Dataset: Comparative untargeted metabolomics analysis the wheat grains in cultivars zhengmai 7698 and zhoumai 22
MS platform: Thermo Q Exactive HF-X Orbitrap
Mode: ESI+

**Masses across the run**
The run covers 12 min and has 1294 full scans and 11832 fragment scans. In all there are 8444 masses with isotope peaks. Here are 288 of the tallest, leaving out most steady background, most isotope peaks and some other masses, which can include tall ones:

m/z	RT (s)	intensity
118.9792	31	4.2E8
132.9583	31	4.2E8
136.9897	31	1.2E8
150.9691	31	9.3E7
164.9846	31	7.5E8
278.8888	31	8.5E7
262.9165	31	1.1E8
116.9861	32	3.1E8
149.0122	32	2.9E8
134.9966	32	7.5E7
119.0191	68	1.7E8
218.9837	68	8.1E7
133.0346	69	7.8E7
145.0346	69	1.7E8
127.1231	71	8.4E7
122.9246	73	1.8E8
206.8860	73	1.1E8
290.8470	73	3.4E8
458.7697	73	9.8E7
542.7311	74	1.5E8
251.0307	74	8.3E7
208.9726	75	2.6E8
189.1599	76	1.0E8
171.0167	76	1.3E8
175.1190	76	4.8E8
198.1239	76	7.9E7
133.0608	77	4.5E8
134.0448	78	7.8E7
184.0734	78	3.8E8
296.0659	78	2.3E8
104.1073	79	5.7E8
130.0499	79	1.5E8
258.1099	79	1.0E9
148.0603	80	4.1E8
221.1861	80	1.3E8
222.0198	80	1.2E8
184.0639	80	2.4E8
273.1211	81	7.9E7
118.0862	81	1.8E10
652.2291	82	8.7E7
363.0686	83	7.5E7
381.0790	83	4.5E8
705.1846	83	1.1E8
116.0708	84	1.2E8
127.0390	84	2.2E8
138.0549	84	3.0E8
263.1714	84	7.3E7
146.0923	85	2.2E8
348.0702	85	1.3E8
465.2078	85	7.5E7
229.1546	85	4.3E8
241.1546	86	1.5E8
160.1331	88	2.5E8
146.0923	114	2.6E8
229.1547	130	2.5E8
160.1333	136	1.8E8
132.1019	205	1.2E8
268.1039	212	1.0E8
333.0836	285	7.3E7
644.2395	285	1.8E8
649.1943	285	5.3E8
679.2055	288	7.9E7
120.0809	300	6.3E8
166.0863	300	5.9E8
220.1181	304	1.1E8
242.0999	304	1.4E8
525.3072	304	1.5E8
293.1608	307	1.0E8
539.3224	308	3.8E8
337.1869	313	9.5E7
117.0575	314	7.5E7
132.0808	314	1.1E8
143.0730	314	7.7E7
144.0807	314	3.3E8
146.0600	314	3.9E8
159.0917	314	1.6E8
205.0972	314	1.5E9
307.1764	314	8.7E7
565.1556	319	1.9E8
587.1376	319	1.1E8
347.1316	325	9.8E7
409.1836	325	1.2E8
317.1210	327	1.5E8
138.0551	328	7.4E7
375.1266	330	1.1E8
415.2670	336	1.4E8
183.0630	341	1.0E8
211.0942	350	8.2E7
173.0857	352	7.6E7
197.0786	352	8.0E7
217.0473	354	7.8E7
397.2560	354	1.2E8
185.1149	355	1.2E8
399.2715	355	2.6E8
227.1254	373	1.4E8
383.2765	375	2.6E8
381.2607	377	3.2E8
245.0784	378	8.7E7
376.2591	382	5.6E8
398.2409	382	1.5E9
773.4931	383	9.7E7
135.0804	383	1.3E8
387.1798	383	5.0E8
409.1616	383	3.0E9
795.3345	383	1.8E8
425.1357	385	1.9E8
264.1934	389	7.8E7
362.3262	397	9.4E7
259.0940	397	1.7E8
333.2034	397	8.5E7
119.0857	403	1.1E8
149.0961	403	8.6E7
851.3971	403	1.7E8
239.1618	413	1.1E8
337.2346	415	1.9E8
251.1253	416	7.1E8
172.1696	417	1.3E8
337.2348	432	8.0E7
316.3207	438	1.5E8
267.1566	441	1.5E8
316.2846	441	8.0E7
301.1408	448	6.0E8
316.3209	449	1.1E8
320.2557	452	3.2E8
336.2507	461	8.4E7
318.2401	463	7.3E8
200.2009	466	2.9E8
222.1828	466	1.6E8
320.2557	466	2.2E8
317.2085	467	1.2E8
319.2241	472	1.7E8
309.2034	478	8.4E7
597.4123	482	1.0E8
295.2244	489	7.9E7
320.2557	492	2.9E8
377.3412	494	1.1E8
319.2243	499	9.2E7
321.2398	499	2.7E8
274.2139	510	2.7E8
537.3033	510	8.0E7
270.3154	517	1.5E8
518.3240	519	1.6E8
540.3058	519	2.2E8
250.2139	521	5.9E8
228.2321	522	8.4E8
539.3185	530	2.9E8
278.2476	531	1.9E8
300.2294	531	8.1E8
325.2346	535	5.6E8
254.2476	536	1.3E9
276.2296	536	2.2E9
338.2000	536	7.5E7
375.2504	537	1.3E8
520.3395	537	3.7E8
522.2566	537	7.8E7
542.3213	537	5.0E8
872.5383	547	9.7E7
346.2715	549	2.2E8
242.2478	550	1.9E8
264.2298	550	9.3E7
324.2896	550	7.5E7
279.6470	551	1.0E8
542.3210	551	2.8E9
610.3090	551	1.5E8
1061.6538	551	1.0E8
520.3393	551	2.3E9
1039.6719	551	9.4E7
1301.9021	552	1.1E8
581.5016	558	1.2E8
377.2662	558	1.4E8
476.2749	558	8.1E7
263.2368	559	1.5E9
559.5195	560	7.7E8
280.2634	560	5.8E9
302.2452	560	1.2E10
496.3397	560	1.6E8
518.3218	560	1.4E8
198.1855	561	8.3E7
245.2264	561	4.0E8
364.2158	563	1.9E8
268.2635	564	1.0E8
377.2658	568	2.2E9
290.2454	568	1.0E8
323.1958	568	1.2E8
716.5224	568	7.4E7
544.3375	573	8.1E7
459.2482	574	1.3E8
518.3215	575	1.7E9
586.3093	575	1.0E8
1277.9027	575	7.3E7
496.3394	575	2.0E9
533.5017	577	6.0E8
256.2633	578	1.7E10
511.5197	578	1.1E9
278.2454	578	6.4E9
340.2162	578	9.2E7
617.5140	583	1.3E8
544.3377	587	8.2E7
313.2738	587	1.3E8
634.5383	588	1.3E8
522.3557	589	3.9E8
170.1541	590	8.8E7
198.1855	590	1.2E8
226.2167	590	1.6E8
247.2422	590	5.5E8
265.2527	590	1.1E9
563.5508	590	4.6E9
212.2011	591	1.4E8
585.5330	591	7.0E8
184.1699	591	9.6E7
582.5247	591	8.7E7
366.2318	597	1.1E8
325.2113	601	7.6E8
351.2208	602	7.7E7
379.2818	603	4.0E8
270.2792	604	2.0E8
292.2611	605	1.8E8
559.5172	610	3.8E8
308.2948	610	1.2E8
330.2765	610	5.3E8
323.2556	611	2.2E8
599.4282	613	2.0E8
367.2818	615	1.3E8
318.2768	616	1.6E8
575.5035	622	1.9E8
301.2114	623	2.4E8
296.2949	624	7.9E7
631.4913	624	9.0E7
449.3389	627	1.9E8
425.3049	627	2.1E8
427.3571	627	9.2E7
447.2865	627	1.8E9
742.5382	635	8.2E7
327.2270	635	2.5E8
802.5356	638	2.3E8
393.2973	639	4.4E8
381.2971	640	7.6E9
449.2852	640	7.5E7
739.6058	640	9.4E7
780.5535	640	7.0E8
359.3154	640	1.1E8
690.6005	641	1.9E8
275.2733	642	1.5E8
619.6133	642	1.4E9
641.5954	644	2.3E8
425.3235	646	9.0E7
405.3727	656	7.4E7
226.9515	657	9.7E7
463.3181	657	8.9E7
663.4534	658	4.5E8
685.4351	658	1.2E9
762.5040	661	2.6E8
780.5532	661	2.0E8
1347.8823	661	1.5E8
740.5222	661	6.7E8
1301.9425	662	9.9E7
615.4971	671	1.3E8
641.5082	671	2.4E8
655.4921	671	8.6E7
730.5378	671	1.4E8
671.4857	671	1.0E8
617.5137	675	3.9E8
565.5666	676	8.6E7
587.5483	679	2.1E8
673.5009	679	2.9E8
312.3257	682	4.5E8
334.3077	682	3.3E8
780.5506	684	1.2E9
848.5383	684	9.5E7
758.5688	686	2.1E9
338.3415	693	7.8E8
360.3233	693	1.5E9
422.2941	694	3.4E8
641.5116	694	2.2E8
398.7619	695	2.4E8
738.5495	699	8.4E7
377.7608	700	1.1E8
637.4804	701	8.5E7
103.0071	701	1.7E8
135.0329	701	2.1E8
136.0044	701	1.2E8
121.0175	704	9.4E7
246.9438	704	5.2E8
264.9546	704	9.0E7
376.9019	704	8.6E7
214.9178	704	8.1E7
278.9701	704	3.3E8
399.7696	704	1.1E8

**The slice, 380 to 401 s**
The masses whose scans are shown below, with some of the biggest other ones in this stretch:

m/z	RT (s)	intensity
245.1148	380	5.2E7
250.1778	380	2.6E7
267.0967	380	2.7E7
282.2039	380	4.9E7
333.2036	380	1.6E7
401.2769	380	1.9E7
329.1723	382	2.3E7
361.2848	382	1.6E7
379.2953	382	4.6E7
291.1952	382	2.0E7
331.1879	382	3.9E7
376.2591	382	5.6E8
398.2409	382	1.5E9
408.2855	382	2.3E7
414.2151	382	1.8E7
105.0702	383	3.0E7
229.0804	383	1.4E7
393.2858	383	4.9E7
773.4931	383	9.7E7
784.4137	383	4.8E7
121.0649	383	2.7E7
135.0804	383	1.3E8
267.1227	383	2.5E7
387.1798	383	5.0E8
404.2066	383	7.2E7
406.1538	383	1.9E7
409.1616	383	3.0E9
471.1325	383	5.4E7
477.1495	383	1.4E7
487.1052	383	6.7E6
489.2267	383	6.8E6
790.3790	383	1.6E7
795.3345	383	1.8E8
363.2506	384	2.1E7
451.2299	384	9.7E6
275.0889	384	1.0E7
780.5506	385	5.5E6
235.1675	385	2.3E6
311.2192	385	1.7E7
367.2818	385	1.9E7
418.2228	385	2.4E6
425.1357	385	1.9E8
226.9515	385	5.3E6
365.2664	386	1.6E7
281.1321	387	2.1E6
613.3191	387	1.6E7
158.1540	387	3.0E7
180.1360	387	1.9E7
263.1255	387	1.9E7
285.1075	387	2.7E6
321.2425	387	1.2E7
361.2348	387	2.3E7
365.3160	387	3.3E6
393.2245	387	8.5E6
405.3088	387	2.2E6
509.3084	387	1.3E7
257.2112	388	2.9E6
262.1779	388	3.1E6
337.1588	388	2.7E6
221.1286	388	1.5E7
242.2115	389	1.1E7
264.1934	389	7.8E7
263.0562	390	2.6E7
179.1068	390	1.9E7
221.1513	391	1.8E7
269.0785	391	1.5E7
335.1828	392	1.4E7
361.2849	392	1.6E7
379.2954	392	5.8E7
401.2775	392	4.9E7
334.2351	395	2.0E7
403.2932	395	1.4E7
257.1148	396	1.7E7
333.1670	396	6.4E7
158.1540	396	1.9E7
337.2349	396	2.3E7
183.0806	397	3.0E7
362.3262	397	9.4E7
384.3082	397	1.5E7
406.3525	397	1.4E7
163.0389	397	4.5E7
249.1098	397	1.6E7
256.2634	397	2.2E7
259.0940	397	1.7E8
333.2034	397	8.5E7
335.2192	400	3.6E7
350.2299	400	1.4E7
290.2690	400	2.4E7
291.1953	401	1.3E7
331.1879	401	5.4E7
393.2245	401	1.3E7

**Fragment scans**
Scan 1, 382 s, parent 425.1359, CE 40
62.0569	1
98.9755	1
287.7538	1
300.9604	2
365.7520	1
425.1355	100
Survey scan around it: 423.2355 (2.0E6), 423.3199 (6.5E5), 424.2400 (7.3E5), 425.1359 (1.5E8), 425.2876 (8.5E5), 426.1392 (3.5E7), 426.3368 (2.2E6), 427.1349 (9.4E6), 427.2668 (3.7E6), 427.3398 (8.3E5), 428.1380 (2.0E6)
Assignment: The ion is C22H26KO6+. This ion alone may not settle the call.

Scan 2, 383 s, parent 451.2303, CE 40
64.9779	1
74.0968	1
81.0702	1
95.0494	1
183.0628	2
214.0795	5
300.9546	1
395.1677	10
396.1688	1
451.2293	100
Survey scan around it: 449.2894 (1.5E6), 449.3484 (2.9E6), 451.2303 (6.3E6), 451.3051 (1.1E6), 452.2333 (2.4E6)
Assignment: Precursor loses C4H8 to 395.1677. Fragments with one fitting formula: 95.0494 C6H7O+, 81.0702 C6H9+, 74.0968 C4H12N+.

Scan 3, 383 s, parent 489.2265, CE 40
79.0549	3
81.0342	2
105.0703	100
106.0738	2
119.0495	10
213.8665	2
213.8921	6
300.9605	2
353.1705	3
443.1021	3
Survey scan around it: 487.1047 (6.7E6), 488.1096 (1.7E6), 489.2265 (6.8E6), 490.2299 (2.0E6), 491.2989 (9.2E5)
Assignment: Fragments with one fitting formula: 105.0703 C8H9+. Formula candidates: C22H37N2O8S+ 0.11.

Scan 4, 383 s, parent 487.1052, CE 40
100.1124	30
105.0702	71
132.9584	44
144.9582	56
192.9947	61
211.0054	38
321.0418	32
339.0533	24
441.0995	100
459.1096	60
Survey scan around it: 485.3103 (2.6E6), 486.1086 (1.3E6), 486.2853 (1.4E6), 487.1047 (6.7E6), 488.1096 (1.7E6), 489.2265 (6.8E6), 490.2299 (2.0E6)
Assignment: Precursor loses CH2O2 to 441.0995. Fragments with one fitting formula: 105.0702 C8H9+, 100.1124 C6H14N+.

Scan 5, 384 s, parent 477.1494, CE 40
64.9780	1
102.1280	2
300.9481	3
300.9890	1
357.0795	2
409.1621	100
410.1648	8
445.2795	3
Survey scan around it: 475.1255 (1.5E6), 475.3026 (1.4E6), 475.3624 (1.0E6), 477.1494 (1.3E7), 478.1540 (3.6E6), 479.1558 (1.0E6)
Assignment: Formula candidates: C23H26FN2O6S+ 0.16.

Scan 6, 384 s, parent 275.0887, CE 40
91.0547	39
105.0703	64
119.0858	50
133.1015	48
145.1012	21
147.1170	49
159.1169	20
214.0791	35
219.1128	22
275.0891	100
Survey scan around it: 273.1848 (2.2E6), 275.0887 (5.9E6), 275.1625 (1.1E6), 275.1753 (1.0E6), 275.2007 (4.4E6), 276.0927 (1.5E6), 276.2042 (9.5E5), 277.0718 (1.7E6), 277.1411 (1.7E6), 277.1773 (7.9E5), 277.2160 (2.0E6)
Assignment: Assigned product ions: 147.1170 C11H15+, 133.1015 C10H13+, 119.0858 C9H11+, 105.0703 C8H9+. Likely formula C13H16O5 ([M+Na]+, ion C13H16NaO5+). (p = 0.74) The spectrum may be mixed.

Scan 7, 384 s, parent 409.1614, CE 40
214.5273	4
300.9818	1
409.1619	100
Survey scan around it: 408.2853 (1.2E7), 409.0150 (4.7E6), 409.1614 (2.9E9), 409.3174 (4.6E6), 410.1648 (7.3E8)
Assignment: Elutes with scan 1, and together they fit one molecule, C22H26O6, as [M+K]+ there and [M+Na]+ here. That would make the ion C22H26NaO6+.

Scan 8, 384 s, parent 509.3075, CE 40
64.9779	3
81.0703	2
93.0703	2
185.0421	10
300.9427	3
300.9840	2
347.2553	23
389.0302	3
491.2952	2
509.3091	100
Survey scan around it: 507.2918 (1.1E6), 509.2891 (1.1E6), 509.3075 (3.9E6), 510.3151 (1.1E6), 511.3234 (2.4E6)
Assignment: Precursor loses C6H10O5 to 347.2553. Likely formula C26H46O8 ([M+Na]+, ion C26H46NaO8+). A better scan would help confirm this. (p = 0.91)

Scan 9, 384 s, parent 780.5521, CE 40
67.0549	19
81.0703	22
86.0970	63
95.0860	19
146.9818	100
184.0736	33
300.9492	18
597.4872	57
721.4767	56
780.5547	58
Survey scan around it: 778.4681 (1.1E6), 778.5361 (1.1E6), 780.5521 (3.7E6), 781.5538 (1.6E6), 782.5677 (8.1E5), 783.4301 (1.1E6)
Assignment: Peaks explained: 146.9818 C2H5NaO4P+, 95.0860 C7H11+, 86.0970 C5H12N+, 81.0703 C6H9+. Likely formula C42H80NO8P ([M+Na]+, ion C42H80NNaO8P+). (p = 0.88) Likely class: Glycerophospholipids.

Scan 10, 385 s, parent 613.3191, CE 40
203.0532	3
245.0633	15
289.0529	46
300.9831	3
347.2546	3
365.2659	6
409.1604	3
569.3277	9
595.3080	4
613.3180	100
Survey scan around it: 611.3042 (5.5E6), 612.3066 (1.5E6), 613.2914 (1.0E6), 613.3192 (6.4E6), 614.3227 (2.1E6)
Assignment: Fragment formulas: 289.0529 C9H14NaO9+, 245.0633 C8H14NaO7+. Tentative composition C29H50NaO12+. (p = 0.57)

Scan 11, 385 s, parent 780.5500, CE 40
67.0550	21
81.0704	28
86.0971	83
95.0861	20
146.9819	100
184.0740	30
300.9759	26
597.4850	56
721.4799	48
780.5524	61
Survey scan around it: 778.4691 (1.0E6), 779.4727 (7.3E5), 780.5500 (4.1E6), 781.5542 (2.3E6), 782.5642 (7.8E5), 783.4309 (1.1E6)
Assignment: Precursor loses C3H9N to 721.4799. Fragments: 721.4799 C39H71NaO8P+, 146.9819 C2H5NaO4P+, 86.0971 C5H12N+, 81.0704 C6H9+. Likely formula C42H80NO8P ([M+Na]+, ion C42H80NNaO8P+). (p = 0.88) Likely class: Glycerophospholipids.

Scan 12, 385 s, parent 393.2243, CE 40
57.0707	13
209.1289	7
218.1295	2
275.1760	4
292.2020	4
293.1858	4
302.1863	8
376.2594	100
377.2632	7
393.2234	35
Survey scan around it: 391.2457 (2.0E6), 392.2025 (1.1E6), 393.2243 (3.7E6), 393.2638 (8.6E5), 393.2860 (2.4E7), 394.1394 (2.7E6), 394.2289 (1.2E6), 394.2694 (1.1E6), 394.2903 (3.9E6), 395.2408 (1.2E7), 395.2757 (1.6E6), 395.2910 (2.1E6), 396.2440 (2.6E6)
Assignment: Tentative composition C20H34NaO6+. A better scan would help confirm this. Much of the strong signal is not assigned to this ion. The spectrum may be mixed.

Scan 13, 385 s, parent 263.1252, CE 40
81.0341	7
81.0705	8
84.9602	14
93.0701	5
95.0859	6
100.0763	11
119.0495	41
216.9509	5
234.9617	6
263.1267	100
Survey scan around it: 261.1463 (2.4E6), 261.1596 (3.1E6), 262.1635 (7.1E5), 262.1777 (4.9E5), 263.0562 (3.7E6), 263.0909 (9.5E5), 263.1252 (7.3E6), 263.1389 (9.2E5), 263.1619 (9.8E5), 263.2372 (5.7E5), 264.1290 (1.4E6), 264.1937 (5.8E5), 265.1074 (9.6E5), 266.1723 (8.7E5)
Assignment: Fragments with one fitting formula: 100.0763 C5H10NO+, 95.0859 C7H11+, 93.0701 C7H9+, 81.0705 C6H9+, 81.0341 C5H5O+.

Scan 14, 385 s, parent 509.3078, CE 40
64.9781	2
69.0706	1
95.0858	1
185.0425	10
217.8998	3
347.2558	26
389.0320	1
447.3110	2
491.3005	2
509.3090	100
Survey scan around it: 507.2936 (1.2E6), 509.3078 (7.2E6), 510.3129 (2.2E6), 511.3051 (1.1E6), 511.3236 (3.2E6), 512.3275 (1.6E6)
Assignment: Fragment formulas: 491.3005 C26H44NaO7+, 347.2558 C20H36NaO3+, 185.0425 C6H10NaO5+. Likely formula C26H46O8 ([M+Na]+, ion C26H46NaO8+). (p = 0.95)

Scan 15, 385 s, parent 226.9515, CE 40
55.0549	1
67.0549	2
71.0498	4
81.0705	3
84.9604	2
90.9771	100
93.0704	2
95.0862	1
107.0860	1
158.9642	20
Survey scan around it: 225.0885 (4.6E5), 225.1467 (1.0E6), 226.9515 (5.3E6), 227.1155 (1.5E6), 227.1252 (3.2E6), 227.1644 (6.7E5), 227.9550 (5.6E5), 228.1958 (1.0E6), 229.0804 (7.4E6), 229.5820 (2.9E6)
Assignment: Reads as salt cluster ion. (p = 0.97) The spectrum may be mixed.

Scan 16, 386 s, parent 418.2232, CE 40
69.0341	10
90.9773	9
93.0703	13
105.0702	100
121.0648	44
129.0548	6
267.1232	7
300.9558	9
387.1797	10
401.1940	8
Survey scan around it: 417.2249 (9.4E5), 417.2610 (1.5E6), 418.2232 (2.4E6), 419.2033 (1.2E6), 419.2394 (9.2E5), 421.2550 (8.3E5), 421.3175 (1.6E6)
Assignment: Formula only (level 4): C22H29N5O2, [M+Na]+.

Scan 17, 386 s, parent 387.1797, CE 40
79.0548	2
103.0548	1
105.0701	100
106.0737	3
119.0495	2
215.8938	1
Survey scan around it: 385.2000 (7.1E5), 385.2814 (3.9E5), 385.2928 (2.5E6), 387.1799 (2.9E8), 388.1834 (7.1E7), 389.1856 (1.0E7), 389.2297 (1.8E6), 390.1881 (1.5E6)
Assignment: Comes out with scan 1, and together they fit one molecule, C22H26O6, as [M+K]+ there and [M+H]+ here. Tentatively Cc1ccc(C2OC3COC(c4ccc(C)cc4)OC3C(C(O)CO)O2)cc1 (C22H26O6, [M+H]+). (p = 0.59).
Chance of each structure for C22H26O6 [M+H]+:
- Cc1ccc(C2OC3COC(c4ccc(C)cc4)OC3C(C(O)CO)O2)cc1: 0.59
- none of these: 0.41

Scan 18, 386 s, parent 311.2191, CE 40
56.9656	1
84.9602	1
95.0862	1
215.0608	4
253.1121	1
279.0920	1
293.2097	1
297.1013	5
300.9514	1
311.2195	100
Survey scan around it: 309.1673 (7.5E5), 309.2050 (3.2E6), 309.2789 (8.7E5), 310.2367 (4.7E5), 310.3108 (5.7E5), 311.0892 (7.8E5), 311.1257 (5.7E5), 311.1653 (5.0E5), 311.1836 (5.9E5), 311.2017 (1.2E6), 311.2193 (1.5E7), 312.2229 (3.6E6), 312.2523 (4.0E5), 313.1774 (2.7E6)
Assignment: Precursor loses H2O to 293.2097. Fragments with one fitting formula: 95.0862 C7H11+.

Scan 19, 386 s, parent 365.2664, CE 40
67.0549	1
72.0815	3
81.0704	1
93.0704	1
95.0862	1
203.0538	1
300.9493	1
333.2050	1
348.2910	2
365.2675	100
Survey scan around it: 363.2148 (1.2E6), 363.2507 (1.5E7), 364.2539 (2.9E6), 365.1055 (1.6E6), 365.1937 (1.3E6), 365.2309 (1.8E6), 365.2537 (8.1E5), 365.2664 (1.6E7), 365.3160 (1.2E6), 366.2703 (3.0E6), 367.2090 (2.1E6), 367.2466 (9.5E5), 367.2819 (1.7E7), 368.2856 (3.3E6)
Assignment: Appears at about the same time as scan 10, whose fragments include this mass, so it may be a piece broken off in the ion source. Without that clue: Fragments with one fitting formula: 95.0862 C7H11+, 93.0704 C7H9+, 81.0704 C6H9+, 72.0815 C4H10N+, 67.0549 C5H7+.

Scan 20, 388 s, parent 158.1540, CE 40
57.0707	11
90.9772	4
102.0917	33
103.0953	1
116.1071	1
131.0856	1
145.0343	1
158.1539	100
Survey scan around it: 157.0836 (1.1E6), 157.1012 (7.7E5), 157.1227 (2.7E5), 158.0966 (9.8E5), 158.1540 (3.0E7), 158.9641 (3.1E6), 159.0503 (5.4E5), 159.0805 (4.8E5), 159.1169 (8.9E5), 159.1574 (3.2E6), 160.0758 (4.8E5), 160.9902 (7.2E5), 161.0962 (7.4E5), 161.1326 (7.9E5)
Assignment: Fragment formulas: 102.0917 C5H12NO+, 57.0707 C4H9+. Likely formula C9H19NO ([M+H]+, ion C9H20NO+). (p = 0.98)

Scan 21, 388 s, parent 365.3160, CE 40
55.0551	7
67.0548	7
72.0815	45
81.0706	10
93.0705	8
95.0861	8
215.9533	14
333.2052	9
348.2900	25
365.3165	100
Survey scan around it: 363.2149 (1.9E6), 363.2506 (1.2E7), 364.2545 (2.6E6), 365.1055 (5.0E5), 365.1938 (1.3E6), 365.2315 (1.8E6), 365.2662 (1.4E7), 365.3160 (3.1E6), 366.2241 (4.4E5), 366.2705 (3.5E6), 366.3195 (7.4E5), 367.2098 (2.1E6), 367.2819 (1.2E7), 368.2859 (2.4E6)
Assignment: Precursor loses NH3 to 348.2900. Fragment formulas: 348.2900 C22H38NO2+, 95.0861 C7H11+, 93.0705 C7H9+, 81.0706 C6H9+, 72.0815 C4H10N+, 67.0548 C5H7+. Tentatively the lipid FA 18:3;O amide of putrescine (C22H40N2O2, [M+H]+). (p = 0.80) The spectrum may be mixed.

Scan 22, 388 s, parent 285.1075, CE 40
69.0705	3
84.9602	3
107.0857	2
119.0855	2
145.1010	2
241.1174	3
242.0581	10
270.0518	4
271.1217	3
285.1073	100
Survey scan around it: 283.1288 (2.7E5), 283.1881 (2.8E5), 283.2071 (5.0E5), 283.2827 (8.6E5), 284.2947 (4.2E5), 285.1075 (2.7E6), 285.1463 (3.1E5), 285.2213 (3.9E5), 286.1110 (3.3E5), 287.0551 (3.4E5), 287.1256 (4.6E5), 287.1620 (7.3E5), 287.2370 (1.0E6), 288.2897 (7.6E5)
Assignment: Precursor loses CO2 to 241.1174. Fragments with one fitting formula: 145.1010 C11H13+, 119.0855 C9H11+, 107.0857 C8H11+, 69.0705 C5H9+.

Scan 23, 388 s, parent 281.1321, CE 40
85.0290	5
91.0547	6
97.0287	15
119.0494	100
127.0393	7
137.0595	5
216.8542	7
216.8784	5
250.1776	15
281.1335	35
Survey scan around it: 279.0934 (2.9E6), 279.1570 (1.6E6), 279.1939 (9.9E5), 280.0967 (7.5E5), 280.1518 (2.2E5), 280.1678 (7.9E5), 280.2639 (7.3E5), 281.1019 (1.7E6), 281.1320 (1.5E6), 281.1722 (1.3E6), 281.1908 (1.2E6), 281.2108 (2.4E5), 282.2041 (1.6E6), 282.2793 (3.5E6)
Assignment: Fragments with one fitting formula: 97.0287 C5H5O2+, 91.0547 C7H7+, 85.0290 C4H5O2+. Formula candidates: C14H21N2O2S+ 0.22. The spectrum may be mixed.

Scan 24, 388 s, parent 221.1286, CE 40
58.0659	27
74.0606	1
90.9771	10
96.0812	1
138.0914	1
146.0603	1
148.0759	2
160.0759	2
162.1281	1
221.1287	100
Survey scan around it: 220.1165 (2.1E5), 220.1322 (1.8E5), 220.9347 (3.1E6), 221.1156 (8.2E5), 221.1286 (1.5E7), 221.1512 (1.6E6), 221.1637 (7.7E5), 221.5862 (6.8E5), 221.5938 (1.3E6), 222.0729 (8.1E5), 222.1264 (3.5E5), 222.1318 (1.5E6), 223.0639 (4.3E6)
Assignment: Fragment formulas: 160.0759 C10H10NO+, 148.0759 C9H10NO+, 58.0659 C3H8N+. Tentatively O=c1cccc2n1CC1CC2CN(CO)C1 (C12H16N2O2, [M+H]+). (p = 0.52).
Chance of each structure for C12H16N2O2 [M+H]+:
- O=c1cccc2n1CC1CC2CN(CO)C1: 0.52
- CN1CC2CC(C1)C(O)n1c2cccc1=O: 0.06
- none of these: 0.42

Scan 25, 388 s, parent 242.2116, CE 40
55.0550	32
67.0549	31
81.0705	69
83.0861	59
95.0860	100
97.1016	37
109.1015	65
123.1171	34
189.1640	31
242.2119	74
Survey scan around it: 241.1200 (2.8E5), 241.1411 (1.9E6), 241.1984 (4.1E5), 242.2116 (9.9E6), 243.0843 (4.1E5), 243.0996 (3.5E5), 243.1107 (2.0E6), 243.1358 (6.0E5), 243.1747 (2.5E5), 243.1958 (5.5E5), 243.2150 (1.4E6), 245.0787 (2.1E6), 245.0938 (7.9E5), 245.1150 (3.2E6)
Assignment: Assigned product ions: 109.1015 C8H13+, 95.0860 C7H11+, 83.0861 C6H11+, 81.0705 C6H9+. The ion is C14H28NO2+. (p = 0.99)

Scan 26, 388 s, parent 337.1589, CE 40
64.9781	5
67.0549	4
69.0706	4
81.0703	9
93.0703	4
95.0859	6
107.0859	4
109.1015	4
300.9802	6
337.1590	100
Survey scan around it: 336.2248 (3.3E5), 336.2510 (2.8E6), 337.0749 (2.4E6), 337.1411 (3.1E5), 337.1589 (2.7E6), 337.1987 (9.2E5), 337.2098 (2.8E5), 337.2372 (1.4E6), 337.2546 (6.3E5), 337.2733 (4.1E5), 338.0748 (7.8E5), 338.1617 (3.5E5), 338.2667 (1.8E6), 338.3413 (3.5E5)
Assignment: Fragments with one fitting formula: 107.0859 C8H11+, 95.0859 C7H11+, 93.0703 C7H9+, 81.0703 C6H9+, 67.0549 C5H7+. The spectrum may be mixed.

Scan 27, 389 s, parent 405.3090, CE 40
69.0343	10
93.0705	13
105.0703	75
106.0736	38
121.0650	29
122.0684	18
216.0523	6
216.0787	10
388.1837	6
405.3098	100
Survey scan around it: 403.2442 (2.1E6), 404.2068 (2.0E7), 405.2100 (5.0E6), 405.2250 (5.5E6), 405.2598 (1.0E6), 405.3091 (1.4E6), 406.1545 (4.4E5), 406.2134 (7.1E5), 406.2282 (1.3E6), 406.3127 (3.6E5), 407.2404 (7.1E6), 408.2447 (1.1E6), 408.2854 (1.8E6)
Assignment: Likely formula C22H42N2O3 ([M+Na]+, ion C22H42N2NaO3+). This ion alone may not settle the call. (p = 0.92)

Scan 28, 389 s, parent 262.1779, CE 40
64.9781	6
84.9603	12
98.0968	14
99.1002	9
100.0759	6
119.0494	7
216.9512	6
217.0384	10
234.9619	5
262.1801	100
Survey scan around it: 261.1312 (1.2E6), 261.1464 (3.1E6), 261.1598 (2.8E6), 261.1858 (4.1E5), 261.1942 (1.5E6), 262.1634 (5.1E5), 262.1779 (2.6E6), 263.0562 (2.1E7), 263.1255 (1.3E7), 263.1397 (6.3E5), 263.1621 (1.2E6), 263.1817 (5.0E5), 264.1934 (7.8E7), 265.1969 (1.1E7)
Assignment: Fragments with one fitting formula: 100.0759 C5H10NO+, 98.0968 C6H12N+.

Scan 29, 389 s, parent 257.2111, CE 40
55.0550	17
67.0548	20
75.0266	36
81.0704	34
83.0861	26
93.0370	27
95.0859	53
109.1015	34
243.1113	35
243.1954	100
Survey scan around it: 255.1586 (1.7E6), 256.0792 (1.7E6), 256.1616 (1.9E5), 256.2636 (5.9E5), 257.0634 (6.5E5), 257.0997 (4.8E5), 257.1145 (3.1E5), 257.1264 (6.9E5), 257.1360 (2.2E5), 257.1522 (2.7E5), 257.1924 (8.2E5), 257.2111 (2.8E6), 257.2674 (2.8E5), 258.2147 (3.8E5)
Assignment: Fragment formulas: 243.1954 C14H27O3+, 95.0859 C7H11+, 81.0704 C6H9+. Likely formula C15H28O3 ([M+H]+, ion C15H29O3+). (p = 0.85) The spectrum may be mixed.

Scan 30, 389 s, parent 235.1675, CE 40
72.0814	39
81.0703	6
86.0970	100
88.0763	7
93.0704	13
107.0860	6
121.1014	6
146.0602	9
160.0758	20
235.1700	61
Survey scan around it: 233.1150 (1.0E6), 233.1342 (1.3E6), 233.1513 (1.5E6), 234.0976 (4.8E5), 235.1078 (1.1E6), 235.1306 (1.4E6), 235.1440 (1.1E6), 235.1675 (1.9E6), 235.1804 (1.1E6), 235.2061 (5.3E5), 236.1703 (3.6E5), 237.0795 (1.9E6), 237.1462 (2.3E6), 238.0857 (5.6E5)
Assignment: Fragments with one fitting formula: 121.1014 C9H13+, 88.0763 C4H10NO+, 86.0970 C5H12N+, 81.0703 C6H9+, 72.0814 C4H10N+. Commonly read as 86.0970 (leucine or isoleucine immonium), though other structures fit. The spectrum may be mixed.

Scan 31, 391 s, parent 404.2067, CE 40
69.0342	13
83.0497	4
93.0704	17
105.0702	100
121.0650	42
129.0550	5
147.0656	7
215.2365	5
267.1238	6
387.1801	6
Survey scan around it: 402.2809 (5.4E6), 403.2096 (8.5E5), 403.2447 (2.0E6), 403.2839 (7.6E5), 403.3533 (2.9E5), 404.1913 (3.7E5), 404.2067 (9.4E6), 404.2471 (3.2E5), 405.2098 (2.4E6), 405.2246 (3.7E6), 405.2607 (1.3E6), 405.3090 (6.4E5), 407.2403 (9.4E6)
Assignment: Comes out with scan 17, and the two masses fit one molecule, C22H26O6, as [M+H]+ there and [M+NH4]+ here. The ion is then C22H30NO6+.
Chance of each structure for C22H26O6 [M+NH4]+:
- Cc1ccc(C2OC3COC(c4ccc(C)cc4)OC3C(C(O)CO)O2)cc1: 0.47
- Cc1ccc(C2OCC(C(O)C(O)C3COC(c4ccc(C)cc4)O3)O2)cc1: 0.09
- Cc1ccccc1C1OC2COC(c3ccccc3C)OC2C(C(O)CO)O1: 0.04
- Cc1ccc(C2OCC(C3OC(c4ccc(C)cc4)OC3C(O)CO)O2)cc1: 0.03
- none of these: 0.37

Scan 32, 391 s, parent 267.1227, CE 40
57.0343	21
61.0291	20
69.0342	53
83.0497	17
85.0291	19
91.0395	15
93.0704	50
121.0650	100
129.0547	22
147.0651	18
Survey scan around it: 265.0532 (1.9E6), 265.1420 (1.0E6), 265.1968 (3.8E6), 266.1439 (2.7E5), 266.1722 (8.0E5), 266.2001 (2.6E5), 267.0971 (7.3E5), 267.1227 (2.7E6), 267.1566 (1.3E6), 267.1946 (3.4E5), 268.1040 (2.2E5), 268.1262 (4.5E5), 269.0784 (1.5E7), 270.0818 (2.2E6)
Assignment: Fragment formulas: 121.0650 C8H9O+, 93.0704 C7H9+, 69.0342 C4H5O+. The ion is C14H19O5+. (p = 1.00).
Chance of each structure for C14H20O6 [M+H-H2O]+:
- Cc1ccc(C2OC(CO)C(O)C(C(O)CO)O2)cc1: 0.06
- Cc1ccc(C2OCC(O)C(C(O)C(O)CO)O2)cc1: 0.06
- none of these: 0.88

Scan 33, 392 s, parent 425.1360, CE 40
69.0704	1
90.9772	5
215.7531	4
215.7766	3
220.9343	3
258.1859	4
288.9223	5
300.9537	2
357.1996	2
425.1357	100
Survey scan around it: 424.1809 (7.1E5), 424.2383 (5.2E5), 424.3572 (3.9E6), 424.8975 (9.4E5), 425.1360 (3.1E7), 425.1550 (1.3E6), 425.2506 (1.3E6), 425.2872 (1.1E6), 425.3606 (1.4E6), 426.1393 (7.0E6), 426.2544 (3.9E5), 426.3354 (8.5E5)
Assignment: The ion is C22H26KO6+. This ion alone may not settle the call.

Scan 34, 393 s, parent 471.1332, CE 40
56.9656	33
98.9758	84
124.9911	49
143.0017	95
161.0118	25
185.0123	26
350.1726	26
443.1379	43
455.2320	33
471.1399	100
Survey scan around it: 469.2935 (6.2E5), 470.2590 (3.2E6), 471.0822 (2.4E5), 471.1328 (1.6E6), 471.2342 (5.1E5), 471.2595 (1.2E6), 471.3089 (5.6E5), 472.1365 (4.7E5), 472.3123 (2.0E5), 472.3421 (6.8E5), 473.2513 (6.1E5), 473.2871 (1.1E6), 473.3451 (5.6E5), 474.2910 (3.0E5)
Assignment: Unknown. The spectrum may be mixed.

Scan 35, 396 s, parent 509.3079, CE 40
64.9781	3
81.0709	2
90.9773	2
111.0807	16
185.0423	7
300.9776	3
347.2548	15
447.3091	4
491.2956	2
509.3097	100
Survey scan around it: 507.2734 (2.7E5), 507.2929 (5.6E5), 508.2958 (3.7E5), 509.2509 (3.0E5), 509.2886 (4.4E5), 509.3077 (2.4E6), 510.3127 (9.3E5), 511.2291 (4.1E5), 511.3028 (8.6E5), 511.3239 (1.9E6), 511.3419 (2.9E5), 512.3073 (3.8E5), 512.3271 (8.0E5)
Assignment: Precursor loses C6H10O5 to 347.2548. Likely formula C26H46O8 ([M+Na]+, ion C26H46NaO8+). A better scan would help confirm this. (p = 0.91)

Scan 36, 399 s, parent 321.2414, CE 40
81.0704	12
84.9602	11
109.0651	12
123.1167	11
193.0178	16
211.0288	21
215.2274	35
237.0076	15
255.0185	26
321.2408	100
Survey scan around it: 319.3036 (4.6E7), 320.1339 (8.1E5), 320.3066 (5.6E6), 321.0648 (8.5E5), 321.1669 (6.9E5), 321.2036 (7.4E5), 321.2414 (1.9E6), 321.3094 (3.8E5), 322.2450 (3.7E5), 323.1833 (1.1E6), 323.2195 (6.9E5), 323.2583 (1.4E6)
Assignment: Fragments with one fitting formula: 123.1167 C9H15+, 109.0651 C7H9O+, 81.0704 C6H9+. The spectrum may be mixed.

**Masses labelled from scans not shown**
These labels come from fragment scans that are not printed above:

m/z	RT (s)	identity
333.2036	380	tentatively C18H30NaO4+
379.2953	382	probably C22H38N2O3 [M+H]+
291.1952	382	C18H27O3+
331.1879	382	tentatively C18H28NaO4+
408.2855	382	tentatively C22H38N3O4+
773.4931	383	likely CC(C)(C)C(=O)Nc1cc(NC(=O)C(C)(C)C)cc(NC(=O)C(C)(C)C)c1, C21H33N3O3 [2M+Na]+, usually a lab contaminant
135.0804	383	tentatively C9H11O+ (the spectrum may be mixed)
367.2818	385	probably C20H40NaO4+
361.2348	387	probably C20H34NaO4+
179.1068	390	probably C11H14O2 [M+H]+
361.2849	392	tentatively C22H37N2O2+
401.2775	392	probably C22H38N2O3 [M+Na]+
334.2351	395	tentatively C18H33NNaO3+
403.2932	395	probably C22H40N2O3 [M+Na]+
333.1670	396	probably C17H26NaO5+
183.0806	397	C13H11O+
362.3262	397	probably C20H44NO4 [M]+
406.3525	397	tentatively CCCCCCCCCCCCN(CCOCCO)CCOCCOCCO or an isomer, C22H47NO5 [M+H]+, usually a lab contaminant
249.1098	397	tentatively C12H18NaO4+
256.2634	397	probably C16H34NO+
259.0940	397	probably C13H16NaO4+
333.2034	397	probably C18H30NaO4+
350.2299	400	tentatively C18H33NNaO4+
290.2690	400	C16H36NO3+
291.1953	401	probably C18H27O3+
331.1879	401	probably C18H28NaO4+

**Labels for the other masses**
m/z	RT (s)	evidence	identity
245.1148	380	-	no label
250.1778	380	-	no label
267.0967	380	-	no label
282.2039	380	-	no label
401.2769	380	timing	probably [M+Na]+ of the molecule that gives 379.2953 (C22H38N2O3)
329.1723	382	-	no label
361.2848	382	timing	probably [M+H-H2O]+ of the molecule that gives 379.2953 (C22H38N2O3)
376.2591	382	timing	probably [M+H]+ of the molecule that gives 773.4931 (C21H33N3O3), usually a lab contaminant
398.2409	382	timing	probably [M+Na]+ of the molecule that gives 773.4931 (C21H33N3O3), usually a lab contaminant
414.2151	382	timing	probably [M+K]+ of the molecule that gives 773.4931 (C21H33N3O3), usually a lab contaminant
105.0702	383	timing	probably an in-source fragment of the molecule that gives 387.1798 (C22H26O6)
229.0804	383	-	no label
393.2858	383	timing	probably [M+NH4]+ of the molecule that gives 773.4931 (C21H33N3O3), usually a lab contaminant
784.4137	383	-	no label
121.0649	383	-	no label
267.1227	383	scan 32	C14H19O5+
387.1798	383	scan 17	tentatively Cc1ccc(C2OC3COC(c4ccc(C)cc4)OC3C(C(O)CO)O2)cc1, C22H26O6 [M+H]+
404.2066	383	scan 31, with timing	probably [M+NH4]+ of the molecule that gives 387.1798 (C22H26O6)
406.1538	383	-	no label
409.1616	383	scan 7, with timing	probably [M+Na]+ of the molecule that gives 387.1798 (C22H26O6)
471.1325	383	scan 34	no label
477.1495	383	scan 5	no label
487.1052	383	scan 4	no label
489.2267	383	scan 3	no label
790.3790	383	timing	probably [2M+NH4]+ of the molecule that gives 387.1798 (C22H26O6)
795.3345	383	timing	probably [2M+Na]+ of the molecule that gives 387.1798 (C22H26O6)
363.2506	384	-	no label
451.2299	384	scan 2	no label
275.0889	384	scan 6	probably C13H16O5 [M+Na]+ (the spectrum may be mixed)
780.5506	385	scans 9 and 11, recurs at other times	probably C42H80NO8P [M+Na]+ (perhaps background, or a peak's tail)
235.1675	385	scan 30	no label
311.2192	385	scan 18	no label
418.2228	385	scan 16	probably C22H29N5O2 [M+Na]+
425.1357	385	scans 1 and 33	probably C22H26KO6+
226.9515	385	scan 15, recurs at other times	probably a salt cluster ion (perhaps background, or a peak's tail)
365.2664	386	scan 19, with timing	probably an in-source fragment of the molecule that gives 613.3191 (tentatively C29H50NaO12+)
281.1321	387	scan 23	no label
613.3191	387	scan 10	tentatively C29H50NaO12+
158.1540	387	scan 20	probably C9H19NO [M+H]+
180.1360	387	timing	probably [M+Na]+ of the molecule that gives 158.1540 (C9H19NO)
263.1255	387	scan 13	no label
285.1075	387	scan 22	no label
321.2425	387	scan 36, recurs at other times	no label (perhaps background, or a peak's tail)
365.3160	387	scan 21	tentatively FA 18:3;O amide of putrescine, C22H40N2O2 [M+H]+ (the spectrum may be mixed)
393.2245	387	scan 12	tentatively C20H34NaO6+ (the spectrum may be mixed)
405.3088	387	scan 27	probably C22H42N2O3 [M+Na]+
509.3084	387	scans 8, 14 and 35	probably C26H46O8 [M+Na]+
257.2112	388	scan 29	probably C15H28O3 [M+H]+ (the spectrum may be mixed)
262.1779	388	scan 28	no label
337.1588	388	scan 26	no label
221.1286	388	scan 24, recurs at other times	tentatively O=c1cccc2n1CC1CC2CN(CO)C1, C12H16N2O2 [M+H]+ (perhaps background, or a peak's tail)
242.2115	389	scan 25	C14H28NO2+
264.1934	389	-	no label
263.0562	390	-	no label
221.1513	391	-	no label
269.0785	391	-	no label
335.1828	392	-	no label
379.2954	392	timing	probably [M+H]+ of the molecule that gives 401.2775 (C22H38N2O3)
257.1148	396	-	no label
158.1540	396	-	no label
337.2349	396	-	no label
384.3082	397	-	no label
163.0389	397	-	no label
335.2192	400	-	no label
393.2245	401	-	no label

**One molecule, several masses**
- At 382 s, 3 masses probably come from one molecule, C22H38N2O3: 379.2953 [M+H]+, 401.2769 [M+Na]+ and 361.2848 [M+H-H2O]+.
- At 383 s, 5 masses probably come from one molecule, likely CC(C)(C)C(=O)Nc1cc(NC(=O)C(C)(C)C)cc(NC(=O)C(C)(C)C)c1 (C21H33N3O3), usually a lab contaminant: 773.4931 [2M+Na]+, 376.2591 [M+H]+, 398.2409 [M+Na]+, 393.2858 [M+NH4]+ and 414.2151 [M+K]+.
- At 383 s, 6 masses probably come from one molecule, tentatively Cc1ccc(C2OC3COC(c4ccc(C)cc4)OC3C(C(O)CO)O2)cc1 (C22H26O6): 387.1798 [M+H]+, 409.1616 [M+Na]+, 404.2066 [M+NH4]+, 795.3345 [2M+Na]+, 790.3790 [2M+NH4]+ and 105.0702 fragment.
- At 387 s, 2 masses probably come from one molecule, C9H19NO: 158.1540 [M+H]+ and 180.1360 [M+Na]+.
- At 392 s, 2 masses probably come from one molecule, C22H38N2O3: 401.2775 [M+Na]+ and 379.2954 [M+H]+.